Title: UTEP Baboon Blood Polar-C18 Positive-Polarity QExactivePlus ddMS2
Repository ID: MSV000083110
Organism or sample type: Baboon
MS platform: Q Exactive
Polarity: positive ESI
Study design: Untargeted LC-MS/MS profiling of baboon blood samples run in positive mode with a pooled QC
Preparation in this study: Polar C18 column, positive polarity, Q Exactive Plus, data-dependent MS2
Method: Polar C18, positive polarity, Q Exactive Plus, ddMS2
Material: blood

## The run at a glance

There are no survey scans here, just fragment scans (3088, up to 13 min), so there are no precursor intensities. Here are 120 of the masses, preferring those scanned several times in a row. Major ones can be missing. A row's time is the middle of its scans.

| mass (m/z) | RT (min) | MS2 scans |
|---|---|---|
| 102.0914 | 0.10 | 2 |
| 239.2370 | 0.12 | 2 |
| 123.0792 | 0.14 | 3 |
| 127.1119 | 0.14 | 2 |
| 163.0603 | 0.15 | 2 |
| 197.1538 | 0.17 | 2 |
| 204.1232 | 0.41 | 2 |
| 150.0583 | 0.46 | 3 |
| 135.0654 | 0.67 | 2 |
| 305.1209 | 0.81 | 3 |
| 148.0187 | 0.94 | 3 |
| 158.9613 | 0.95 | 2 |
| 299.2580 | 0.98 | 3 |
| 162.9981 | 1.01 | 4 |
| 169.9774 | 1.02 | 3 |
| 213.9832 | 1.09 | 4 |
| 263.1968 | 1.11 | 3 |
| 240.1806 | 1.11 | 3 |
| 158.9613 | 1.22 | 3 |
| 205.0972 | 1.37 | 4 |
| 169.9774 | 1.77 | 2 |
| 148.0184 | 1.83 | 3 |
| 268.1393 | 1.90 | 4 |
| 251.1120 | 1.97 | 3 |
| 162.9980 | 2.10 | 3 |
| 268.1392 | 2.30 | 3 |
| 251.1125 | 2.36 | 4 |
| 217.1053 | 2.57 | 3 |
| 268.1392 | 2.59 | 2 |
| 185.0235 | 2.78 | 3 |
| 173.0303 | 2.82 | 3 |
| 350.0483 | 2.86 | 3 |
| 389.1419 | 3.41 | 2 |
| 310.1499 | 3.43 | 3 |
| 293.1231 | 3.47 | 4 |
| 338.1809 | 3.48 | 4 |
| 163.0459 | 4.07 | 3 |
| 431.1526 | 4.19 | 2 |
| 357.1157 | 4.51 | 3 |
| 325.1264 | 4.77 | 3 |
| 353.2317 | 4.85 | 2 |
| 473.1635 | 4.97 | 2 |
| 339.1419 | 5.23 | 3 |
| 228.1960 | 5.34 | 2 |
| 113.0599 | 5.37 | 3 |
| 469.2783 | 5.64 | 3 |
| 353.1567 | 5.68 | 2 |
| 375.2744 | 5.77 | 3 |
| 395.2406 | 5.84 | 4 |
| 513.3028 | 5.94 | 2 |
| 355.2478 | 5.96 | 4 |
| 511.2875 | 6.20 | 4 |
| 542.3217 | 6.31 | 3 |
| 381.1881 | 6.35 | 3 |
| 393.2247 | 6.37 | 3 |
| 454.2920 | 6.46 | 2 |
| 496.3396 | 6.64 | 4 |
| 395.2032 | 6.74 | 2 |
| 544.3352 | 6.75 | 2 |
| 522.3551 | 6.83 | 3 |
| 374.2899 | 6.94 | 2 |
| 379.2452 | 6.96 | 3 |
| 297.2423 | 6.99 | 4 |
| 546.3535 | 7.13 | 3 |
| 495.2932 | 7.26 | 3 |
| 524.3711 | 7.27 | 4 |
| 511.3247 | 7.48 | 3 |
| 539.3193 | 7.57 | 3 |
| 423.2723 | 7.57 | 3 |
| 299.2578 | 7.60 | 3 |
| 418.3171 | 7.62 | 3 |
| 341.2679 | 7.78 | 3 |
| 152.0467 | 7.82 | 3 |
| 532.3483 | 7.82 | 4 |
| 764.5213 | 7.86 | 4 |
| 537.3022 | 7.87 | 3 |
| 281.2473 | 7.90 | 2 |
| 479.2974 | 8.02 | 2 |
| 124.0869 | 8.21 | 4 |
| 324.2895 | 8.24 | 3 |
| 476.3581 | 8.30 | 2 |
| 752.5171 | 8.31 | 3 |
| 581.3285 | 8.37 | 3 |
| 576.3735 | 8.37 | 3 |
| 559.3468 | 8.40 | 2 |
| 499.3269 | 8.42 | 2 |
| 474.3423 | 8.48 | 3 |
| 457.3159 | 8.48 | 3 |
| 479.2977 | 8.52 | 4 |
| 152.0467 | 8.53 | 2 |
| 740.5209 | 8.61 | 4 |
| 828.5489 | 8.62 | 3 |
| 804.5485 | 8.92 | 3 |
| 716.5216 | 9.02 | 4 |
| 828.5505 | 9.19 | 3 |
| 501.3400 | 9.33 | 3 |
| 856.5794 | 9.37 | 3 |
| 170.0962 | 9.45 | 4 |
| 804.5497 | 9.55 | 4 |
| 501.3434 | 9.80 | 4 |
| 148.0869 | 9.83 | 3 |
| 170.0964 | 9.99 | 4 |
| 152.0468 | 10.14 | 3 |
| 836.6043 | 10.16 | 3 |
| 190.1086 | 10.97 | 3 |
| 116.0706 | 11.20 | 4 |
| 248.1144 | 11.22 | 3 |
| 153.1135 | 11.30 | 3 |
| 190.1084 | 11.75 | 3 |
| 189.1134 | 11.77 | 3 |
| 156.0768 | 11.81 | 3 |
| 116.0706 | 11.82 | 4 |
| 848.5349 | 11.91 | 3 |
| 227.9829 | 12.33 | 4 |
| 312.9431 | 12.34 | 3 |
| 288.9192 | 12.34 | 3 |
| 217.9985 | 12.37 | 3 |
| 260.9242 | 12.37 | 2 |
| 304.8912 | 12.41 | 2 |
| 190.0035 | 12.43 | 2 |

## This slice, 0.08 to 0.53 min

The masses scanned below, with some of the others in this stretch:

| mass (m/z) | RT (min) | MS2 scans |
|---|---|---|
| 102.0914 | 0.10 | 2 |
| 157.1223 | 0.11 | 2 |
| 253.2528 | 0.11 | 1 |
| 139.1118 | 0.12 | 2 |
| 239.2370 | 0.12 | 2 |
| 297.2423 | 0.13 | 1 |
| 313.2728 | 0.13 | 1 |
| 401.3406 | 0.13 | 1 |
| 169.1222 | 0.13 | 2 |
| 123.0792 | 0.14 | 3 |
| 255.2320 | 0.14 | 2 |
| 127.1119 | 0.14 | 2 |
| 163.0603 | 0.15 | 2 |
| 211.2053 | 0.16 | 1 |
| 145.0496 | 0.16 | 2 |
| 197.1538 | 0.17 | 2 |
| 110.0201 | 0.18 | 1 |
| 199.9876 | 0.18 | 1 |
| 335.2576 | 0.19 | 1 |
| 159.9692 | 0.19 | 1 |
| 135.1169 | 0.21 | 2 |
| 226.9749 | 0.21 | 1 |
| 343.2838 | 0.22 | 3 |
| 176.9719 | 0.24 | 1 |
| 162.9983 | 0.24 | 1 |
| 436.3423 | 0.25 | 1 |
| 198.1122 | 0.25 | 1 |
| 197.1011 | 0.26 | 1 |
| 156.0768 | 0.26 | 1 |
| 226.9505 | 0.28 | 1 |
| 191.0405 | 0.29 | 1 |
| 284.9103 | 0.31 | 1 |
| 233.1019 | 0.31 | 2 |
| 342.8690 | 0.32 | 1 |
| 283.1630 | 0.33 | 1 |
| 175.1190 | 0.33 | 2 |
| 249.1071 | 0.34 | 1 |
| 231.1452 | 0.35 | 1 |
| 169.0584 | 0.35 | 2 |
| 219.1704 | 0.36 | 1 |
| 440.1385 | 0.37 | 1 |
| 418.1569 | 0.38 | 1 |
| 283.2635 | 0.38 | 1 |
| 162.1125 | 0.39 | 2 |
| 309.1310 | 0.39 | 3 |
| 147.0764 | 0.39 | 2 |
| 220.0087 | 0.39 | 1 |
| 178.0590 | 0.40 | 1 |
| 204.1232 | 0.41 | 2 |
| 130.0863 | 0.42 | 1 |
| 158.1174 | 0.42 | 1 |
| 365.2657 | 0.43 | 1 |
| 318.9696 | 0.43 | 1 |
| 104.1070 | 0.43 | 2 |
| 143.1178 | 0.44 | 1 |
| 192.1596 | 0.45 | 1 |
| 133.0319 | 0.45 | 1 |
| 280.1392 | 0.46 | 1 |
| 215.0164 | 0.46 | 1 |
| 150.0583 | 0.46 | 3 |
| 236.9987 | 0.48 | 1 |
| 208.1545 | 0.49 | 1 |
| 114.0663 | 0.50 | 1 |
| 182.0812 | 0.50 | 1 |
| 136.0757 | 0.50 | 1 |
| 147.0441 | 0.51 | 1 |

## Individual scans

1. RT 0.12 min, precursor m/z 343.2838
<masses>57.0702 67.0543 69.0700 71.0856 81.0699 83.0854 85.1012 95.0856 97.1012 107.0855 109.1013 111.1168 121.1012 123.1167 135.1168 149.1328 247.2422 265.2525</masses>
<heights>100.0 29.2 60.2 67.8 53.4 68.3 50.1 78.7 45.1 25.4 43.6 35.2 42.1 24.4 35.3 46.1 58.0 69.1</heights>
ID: [M+H]+ of C20H38O4; a weak lead is 9-acetyloxyoctadecanoic acid, CCCCCCCCCC(CCCCCCCC(=O)O)OC(C)=O or something close to it. Class: Fatty Acyls.
Assigned peaks:
  57.0702 C4H9+
  67.0543 C5H7+
  69.0700 C5H9+
  71.0856 C5H11+
  81.0699 C6H9+
  83.0854 C6H11+
  85.1012 C6H13+
  95.0856 C7H11+
  97.1012 C7H13+
  107.0855 C8H11+
  109.1013 C8H13+
  111.1168 C8H15+
  121.1012 C9H13+
  123.1167 C9H15+
  135.1168 C10H15+
  149.1328 C11H17+
  247.2422 C18H31+
  265.2525 C18H33O+
Ranked candidates for C20H38O4 [M+H]+:
  9-acetyloxyoctadecanoic acid, CCCCCCCCCC(CCCCCCCC(=O)O)OC(C)=O 5%
  12-acetyloxyoctadecanoic acid, CCCCCCC(CCCCCCCCCCC(=O)O)OC(C)=O 5%
  8-acetyloxyoctadecanoic acid, CCCCCCCCCCC(CCCCCCC(=O)O)OC(C)=O 5%
  10-acetyloxyoctadecanoic acid, CCCCCCCCC(CCCCCCCCC(=O)O)OC(C)=O 3%
  other 82%

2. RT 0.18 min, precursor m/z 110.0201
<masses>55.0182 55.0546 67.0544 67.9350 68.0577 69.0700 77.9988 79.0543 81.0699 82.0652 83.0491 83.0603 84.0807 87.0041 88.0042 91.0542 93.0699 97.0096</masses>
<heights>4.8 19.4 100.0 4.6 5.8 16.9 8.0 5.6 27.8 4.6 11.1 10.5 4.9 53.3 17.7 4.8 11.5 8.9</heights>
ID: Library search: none. No confident formula.

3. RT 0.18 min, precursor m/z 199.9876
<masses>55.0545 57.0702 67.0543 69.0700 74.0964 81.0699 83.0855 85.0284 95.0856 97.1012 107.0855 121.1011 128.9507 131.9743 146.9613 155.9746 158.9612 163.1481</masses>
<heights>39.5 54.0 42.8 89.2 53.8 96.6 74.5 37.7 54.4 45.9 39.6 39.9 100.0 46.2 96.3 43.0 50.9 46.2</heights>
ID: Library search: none. No confident formula.

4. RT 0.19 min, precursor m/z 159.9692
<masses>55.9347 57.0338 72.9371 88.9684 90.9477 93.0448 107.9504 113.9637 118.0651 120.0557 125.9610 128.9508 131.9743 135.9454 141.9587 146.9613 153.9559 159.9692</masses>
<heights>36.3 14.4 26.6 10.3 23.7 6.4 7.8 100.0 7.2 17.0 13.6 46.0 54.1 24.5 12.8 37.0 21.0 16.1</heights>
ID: Reads as inorganic or metal-containing ion.

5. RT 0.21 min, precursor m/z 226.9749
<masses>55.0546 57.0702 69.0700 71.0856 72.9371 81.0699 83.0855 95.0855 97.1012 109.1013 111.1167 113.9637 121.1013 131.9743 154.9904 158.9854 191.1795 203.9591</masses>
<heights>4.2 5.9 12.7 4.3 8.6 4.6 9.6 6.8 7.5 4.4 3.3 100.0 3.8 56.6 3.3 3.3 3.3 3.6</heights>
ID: Probably not a sample metabolite as such: iron adduct ion, FeC6H7N2O4+.

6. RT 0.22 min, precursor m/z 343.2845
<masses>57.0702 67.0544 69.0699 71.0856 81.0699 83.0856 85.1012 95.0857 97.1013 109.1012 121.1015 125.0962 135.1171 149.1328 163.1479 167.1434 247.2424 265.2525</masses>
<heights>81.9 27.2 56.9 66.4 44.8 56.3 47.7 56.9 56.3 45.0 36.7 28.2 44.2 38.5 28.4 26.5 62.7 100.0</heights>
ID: [M+H]+ of C20H38O4; a weak lead is 9-acetyloxyoctadecanoic acid, CCCCCCCCCC(CCCCCCCC(=O)O)OC(C)=O or something close to it.
Assigned peaks:
  57.0702 C4H9+
  67.0544 C5H7+
  69.0699 C5H9+
  71.0856 C5H11+
  81.0699 C6H9+
  83.0856 C6H11+
  85.1012 C6H13+
  95.0857 C7H11+
  97.1013 C7H13+
  109.1012 C8H13+
  121.1015 C9H13+
  125.0962 C8H13O+
  135.1171 C10H15+
  149.1328 C11H17+
  163.1479 C12H19+
  167.1434 C11H19O+
  247.2424 C18H31+
  265.2525 C18H33O+
Ranked candidates for C20H38O4 [M+H]+:
  9-acetyloxyoctadecanoic acid, CCCCCCCCCC(CCCCCCCC(=O)O)OC(C)=O 5%
  12-acetyloxyoctadecanoic acid, CCCCCCC(CCCCCCCCCCC(=O)O)OC(C)=O 5%
  8-acetyloxyoctadecanoic acid, CCCCCCCCCCC(CCCCCCC(=O)O)OC(C)=O 5%
  10-acetyloxyoctadecanoic acid, CCCCCCCCC(CCCCCCCCC(=O)O)OC(C)=O 3%
  other 82%

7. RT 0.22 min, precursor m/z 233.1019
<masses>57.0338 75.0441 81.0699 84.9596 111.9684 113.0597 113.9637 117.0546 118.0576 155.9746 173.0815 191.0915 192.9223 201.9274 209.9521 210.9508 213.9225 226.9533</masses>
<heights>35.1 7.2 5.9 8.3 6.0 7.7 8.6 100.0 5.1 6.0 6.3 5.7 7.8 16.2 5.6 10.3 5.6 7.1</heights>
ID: Ion formula probably C10H17O6+. A better scan would help confirm this.
Assigned peaks:
  57.0338 C3H5O+
  75.0441 C3H7O2+
  81.0699 C6H9+
  113.0597 C6H9O2+
  117.0546 C5H9O3+
  173.0815 C8H13O4+
  191.0915 C8H15O5+

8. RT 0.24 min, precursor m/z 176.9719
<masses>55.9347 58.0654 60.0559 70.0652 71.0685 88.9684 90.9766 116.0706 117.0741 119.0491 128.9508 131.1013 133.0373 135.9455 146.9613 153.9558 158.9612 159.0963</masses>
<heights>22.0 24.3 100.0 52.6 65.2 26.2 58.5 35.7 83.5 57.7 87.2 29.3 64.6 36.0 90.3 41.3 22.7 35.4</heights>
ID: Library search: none. No confident formula. Losses from the precursor: H2O to 158.9612, CH2O to 146.9613.

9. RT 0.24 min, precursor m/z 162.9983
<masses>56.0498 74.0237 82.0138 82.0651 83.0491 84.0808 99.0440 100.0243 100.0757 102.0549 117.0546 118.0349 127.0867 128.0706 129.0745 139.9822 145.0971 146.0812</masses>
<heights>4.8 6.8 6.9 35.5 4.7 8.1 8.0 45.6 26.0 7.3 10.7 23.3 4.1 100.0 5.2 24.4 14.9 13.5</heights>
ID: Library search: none. No confident formula.

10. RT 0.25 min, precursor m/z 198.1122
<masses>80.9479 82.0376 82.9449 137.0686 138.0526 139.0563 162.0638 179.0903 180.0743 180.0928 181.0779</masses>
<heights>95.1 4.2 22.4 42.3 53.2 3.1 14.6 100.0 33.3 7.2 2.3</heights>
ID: Ion formula probably C10H16NO3+. A better scan would help confirm this. Some main peaks are unassigned, so the spectrum may be mixed.

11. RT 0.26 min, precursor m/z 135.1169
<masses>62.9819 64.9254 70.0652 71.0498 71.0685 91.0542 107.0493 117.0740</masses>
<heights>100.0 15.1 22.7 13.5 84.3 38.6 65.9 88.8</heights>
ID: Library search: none. No confident formula. Low-mass fragments fit 91.0542 C7H7+. Commonly read as 91.0542 (benzyl or tropylium), though other structures fit.

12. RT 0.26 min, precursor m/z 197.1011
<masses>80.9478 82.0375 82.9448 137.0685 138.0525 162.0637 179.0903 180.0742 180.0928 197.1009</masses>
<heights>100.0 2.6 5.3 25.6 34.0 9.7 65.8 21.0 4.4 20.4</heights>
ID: Likely Arginine, NC(N)=NCCCC(N)C(=O)O (C6H14N4O2, [M+Na]+).
Assigned peaks:
  137.0685 C5H10N2NaO+
  138.0525 C5H9NNaO2+
  179.0903 C6H12N4NaO+
  180.0742 C6H11N3NaO2+
  197.1009 C6H14N4NaO2+ precursor
Ranked candidates for C6H14N4O2 [M+Na]+:
  Arginine, NC(N)=NCCCC(N)C(=O)O 75%
  other 25%

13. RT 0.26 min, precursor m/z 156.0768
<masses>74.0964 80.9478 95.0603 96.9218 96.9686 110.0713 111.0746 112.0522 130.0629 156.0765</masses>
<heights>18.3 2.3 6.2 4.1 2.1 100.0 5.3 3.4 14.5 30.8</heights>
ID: Likely histidine, NC(Cc1c[nH]cn1)C(=O)O (C6H9N3O2, [M+H]+). A better scan would help confirm this.
Assigned peaks:
  95.0603 C5H7N2+
  110.0713 C5H8N3+ histidine immonium
  156.0765 C6H10N3O2+ precursor
Ranked candidates for C6H9N3O2 [M+H]+:
  histidine, NC(Cc1c[nH]cn1)C(=O)O 84%
  other 16%

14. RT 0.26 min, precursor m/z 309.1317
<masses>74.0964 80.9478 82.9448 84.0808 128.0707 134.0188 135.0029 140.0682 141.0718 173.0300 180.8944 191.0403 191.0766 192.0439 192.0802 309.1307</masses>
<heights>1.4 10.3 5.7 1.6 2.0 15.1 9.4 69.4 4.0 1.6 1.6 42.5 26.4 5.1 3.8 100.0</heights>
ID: Ion formula probably C14H22NaO6+. Another ion of the same compound would help confirm this. Some main peaks are unassigned, so the spectrum may be mixed.

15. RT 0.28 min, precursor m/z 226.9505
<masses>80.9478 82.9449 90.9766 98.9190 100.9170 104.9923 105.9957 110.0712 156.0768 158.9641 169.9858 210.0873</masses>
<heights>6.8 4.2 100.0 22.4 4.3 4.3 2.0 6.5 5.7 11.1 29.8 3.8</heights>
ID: Reads as salt cluster ion.

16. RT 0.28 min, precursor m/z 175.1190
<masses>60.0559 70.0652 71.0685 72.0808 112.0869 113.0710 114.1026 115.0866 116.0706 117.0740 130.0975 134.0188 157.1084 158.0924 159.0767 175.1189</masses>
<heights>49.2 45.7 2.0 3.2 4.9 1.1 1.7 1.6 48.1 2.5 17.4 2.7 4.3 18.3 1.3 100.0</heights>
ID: Appears at about the same time as scan 12, and together they fit one molecule, C6H14N4O2, as [M+Na]+ there and [M+H]+ here. Level 2: Arginine | C6H14N4O2 | [M+H]+ | N=C(N)NCCCC(N)C(=O)O.
Assigned peaks:
  70.0652 C4H8N+
  72.0808 C4H10N+
  112.0869 C5H10N3+
  113.0710 C5H9N2O+
  114.1026 C5H12N3+
  115.0866 C5H11N2O+
  116.0706 C5H10NO2+
  130.0975 C5H12N3O+
  157.1084 C6H13N4O+
  158.0924 C6H12N3O2+
  175.1189 C6H15N4O2+ precursor

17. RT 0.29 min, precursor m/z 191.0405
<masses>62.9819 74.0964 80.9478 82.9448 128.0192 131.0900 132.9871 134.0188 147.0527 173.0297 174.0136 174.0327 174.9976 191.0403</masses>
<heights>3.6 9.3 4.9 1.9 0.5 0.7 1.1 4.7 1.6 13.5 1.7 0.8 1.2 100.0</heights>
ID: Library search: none. No confident formula. Losses from the precursor: NH3 to 174.0136, H2O to 173.0297.

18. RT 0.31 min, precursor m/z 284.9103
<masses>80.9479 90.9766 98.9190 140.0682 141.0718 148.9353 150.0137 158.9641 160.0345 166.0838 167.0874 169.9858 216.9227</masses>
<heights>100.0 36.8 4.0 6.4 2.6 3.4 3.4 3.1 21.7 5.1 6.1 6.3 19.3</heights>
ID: Reads as inorganic or metal-containing ion.

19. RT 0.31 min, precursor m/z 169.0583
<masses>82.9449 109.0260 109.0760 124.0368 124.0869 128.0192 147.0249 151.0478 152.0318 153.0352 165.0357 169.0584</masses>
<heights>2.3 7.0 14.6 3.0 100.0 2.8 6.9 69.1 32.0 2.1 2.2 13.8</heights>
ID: Composition C5H10N2NaO3+; not identified further.

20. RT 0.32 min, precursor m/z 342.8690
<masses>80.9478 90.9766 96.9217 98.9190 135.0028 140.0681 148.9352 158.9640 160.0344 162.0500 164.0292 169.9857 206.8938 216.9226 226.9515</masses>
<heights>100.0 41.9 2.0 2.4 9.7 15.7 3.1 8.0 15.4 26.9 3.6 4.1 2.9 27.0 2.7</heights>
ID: Reads as inorganic or metal-containing ion.

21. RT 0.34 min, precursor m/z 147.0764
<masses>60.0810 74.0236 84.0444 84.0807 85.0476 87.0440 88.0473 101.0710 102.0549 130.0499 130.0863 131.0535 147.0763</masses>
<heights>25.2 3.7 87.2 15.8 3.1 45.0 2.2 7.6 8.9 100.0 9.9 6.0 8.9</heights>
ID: Likely Glutamine, NC(=O)CCC(N)C(=O)O (C5H10N2O3, [M+H]+).
Assigned peaks:
  60.0810 C3H10N+
  84.0444 C4H6NO+
  87.0440 C4H7O2+
  101.0710 C4H9N2O+
  102.0549 C4H8NO2+
  130.0499 C5H8NO3+
  147.0763 C5H11N2O3+ precursor
Ranked candidates for C5H10N2O3 [M+H]+:
  Glutamine, NC(=O)CCC(N)C(=O)O 88%
  other 12%

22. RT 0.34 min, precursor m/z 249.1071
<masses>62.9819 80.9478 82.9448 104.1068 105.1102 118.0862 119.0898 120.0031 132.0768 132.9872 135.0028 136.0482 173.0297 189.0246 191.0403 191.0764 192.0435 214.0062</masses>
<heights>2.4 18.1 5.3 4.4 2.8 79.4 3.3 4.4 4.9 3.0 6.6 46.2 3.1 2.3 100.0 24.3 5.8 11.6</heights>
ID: Ion formula probably C8H14N6NaO2+.

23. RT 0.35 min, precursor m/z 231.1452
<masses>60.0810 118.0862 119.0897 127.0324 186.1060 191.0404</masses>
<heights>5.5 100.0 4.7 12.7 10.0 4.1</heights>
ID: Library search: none. Formula candidates: C9H19N4O3+ 0.17. Low-mass fragments fit 118.0862 C5H12NO2+, 60.0810 C3H10N+.

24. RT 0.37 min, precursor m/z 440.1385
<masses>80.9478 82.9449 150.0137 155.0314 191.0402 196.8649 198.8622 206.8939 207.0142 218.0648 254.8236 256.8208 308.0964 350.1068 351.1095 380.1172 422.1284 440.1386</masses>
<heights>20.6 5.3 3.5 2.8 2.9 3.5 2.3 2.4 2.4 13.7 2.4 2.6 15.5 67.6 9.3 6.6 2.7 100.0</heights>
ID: Likely formula C15H23N5O9 ([M+Na]+, ion C15H23N5NaO9+). Another ion of the same compound would help confirm this.
Assigned peaks:
  155.0314 C5H8NaO4+
  218.0648 C7H9N5NaO2+
  308.0964 C10H15N5NaO5+
  350.1068 C12H17N5NaO6+
  380.1172 C13H19N5NaO7+
  440.1386 C15H23N5NaO9+ precursor

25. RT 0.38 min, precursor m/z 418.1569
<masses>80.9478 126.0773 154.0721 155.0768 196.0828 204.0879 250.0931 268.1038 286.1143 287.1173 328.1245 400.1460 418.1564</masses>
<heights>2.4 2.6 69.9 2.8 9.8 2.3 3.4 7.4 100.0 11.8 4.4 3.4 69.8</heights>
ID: Comes out with scan 24, and together they fit one molecule, C15H23N5O9, as [M+Na]+ there and [M+H]+ here. So this ion is probably C15H24N5O9+.
Assigned peaks:
  154.0721 C5H8N5O+
  196.0828 C7H10N5O2+
  286.1143 C10H16N5O5+
  328.1245 C12H18N5O6+
  418.1564 C15H24N5O9+ precursor

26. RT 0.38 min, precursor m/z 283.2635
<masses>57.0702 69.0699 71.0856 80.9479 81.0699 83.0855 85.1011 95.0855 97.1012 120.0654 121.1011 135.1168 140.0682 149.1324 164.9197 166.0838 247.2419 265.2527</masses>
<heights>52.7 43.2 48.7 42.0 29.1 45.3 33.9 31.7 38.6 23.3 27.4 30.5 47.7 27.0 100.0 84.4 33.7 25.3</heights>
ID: Composition C18H35O2+; not identified further. Class: Fatty Acyls.
Assigned peaks:
  57.0702 C4H9+
  69.0699 C5H9+
  71.0856 C5H11+
  81.0699 C6H9+
  83.0855 C6H11+
  85.1011 C6H13+
  95.0855 C7H11+
  97.1012 C7H13+
  121.1011 C9H13+
  135.1168 C10H15+
  149.1324 C11H17+
  247.2419 C18H31+
  265.2527 C18H33O+

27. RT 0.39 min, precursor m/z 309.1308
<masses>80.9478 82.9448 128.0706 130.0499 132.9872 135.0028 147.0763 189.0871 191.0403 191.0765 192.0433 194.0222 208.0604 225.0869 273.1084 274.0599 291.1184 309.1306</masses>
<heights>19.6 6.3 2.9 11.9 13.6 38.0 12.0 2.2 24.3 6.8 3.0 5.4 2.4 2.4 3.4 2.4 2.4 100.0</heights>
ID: Ion formula probably C14H22NaO6+. Another ion of the same compound would help confirm this. Some main peaks are unassigned, so the spectrum may be mixed.

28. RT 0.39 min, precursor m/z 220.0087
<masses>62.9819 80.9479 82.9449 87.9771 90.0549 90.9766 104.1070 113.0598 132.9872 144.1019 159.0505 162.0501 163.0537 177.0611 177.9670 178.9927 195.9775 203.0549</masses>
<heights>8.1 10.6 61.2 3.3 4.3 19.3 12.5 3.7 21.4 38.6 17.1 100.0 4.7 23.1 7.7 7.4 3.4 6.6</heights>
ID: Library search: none. No confident formula.

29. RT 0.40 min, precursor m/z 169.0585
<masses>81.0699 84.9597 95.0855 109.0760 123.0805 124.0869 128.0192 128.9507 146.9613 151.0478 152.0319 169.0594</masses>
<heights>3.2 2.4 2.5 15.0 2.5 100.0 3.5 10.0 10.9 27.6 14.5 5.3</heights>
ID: Elutes with scan 21, and the two masses fit one molecule, C5H10N2O3, as [M+H]+ there and [M+Na]+ here. So this ion is probably C5H10N2NaO3+.

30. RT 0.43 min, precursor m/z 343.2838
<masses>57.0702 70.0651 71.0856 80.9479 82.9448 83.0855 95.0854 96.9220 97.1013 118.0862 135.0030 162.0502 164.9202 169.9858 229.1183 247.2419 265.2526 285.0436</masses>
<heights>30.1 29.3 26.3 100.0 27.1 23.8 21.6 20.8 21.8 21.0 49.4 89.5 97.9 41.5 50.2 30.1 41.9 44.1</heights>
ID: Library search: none. No confident formula. Low-mass fragments fit 118.0862 C5H12NO2+, 97.1013 C7H13+, 95.0854 C7H11+, 83.0855 C6H11+, 71.0856 C5H11+, 70.0651 C4H8N+, 57.0702 C4H9+. Commonly read as 70.0651 (proline immonium), though other structures fit.

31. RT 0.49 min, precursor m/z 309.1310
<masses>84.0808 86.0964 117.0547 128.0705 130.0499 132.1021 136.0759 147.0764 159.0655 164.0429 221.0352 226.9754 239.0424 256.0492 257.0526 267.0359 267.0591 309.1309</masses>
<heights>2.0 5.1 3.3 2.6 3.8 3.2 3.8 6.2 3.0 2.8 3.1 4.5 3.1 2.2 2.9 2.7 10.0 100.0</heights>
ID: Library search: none. No confident formula. Low-mass fragments fit 147.0764 C5H11N2O3+, 136.0759 C8H10NO+, 132.1021 C6H14NO2+, 130.0499 C5H8NO3+, 128.0705 C6H10NO2+, 117.0547 C5H9O3+, 86.0964 C5H12N+, 84.0808 C5H10N+. Commonly read as 136.0759 (tyrosine immonium), 86.0964 (leucine or isoleucine immonium), 84.0808 (lysine or pipecolate immonium), though other structures fit.

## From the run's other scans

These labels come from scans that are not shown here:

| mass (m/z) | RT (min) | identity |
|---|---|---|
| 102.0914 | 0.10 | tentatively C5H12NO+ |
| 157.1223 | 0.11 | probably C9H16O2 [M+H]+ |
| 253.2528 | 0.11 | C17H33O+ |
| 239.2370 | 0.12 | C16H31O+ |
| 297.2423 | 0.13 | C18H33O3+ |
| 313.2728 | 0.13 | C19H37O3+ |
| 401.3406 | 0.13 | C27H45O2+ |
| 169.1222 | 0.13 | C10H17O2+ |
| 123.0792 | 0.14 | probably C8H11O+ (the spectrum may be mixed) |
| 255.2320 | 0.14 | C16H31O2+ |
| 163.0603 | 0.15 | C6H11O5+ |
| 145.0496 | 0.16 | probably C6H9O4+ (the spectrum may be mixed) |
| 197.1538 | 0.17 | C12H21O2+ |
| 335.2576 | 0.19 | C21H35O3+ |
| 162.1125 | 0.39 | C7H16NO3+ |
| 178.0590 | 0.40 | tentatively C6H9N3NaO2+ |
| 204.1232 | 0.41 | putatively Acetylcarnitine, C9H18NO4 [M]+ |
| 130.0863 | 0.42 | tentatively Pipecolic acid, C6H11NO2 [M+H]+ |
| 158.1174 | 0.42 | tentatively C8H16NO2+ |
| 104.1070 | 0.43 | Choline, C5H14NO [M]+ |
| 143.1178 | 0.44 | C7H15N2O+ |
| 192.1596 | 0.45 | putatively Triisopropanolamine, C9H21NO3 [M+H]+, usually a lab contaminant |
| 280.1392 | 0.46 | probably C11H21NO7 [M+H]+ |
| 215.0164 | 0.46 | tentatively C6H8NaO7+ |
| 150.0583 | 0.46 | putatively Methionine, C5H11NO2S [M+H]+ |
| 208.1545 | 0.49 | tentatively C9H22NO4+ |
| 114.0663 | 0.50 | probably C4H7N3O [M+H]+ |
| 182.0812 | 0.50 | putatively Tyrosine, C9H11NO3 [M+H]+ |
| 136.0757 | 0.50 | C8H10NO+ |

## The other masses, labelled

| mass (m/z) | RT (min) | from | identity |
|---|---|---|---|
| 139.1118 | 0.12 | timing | probably [M+H-H2O]+ of the molecule that gives 157.1223 (C9H16O2) |
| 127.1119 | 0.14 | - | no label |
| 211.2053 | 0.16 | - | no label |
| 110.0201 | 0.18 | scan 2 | no label |
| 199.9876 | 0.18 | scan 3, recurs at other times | no label (perhaps background, or a peak's tail) |
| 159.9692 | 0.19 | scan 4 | probably an inorganic or metal-containing ion |
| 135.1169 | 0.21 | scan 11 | no label |
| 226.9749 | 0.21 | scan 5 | probably an iron adduct ion |
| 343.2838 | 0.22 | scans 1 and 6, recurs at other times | tentatively 9-acetyloxyoctadecanoic acid or an isomer, C20H38O4 [M+H]+ (perhaps background, or a peak's tail) |
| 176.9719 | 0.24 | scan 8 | no label |
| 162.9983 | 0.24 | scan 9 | no label |
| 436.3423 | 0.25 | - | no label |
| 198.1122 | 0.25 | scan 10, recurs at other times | tentatively C10H16NO3+ (the spectrum may be mixed) (perhaps background, or a peak's tail) |
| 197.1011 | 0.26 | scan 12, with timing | probably [M+Na]+ of the molecule that gives 175.1190 (putatively Arginine) |
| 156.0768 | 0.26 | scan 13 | likely histidine, C6H9N3O2 [M+H]+ |
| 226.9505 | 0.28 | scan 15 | probably a salt cluster ion |
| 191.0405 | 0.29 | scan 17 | no label |
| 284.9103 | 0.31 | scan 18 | probably an inorganic or metal-containing ion |
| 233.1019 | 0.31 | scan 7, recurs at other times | tentatively C10H17O6+ (perhaps background, or a peak's tail) |
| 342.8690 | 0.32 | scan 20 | probably an inorganic or metal-containing ion |
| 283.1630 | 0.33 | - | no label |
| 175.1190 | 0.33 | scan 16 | putatively Arginine, C6H14N4O2 [M+H]+ |
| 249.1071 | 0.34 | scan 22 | tentatively C8H14N6NaO2+ |
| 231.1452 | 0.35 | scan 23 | no label |
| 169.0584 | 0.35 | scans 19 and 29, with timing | probably [M+Na]+ of the molecule that gives 147.0764 (likely Glutamine) |
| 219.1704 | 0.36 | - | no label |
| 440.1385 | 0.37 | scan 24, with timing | probably [M+Na]+ of the molecule that gives 418.1569 (C15H23N5O9) |
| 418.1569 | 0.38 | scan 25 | probably C15H23N5O9 [M+H]+ |
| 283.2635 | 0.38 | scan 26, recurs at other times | C18H35O2+ (perhaps background, or a peak's tail) |
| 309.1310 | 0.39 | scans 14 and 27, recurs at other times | tentatively C14H22NaO6+ (the spectrum may be mixed) (perhaps background, or a peak's tail) |
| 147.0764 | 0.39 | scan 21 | likely Glutamine, C5H10N2O3 [M+H]+ |
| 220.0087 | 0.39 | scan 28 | no label |
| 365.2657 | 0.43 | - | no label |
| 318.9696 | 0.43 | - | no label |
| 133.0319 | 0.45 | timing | probably [M+H-NH3]+ of the molecule that gives 150.0583 (putatively Methionine) |
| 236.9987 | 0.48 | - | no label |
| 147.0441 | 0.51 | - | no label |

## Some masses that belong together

- At 0.11 min, 2 masses probably come from one molecule, C9H16O2: 157.1223 [M+H]+ and 139.1118 [M+H-H2O]+.
- At 0.33 min, 2 masses probably come from one molecule, putatively Arginine (C6H14N4O2): 175.1190 [M+H]+ and 197.1011 [M+Na]+.
- At 0.38 min, 2 masses probably come from one molecule, C15H23N5O9: 418.1569 [M+H]+ and 440.1385 [M+Na]+.
- At 0.39 min, 2 masses probably come from one molecule, likely Glutamine (C5H10N2O3): 147.0764 [M+H]+ and 169.0584 [M+Na]+.
- At 0.46 min, 2 masses probably come from one molecule, putatively Methionine (C5H11NO2S): 150.0583 [M+H]+ and 133.0319 [M+H-NH3]+.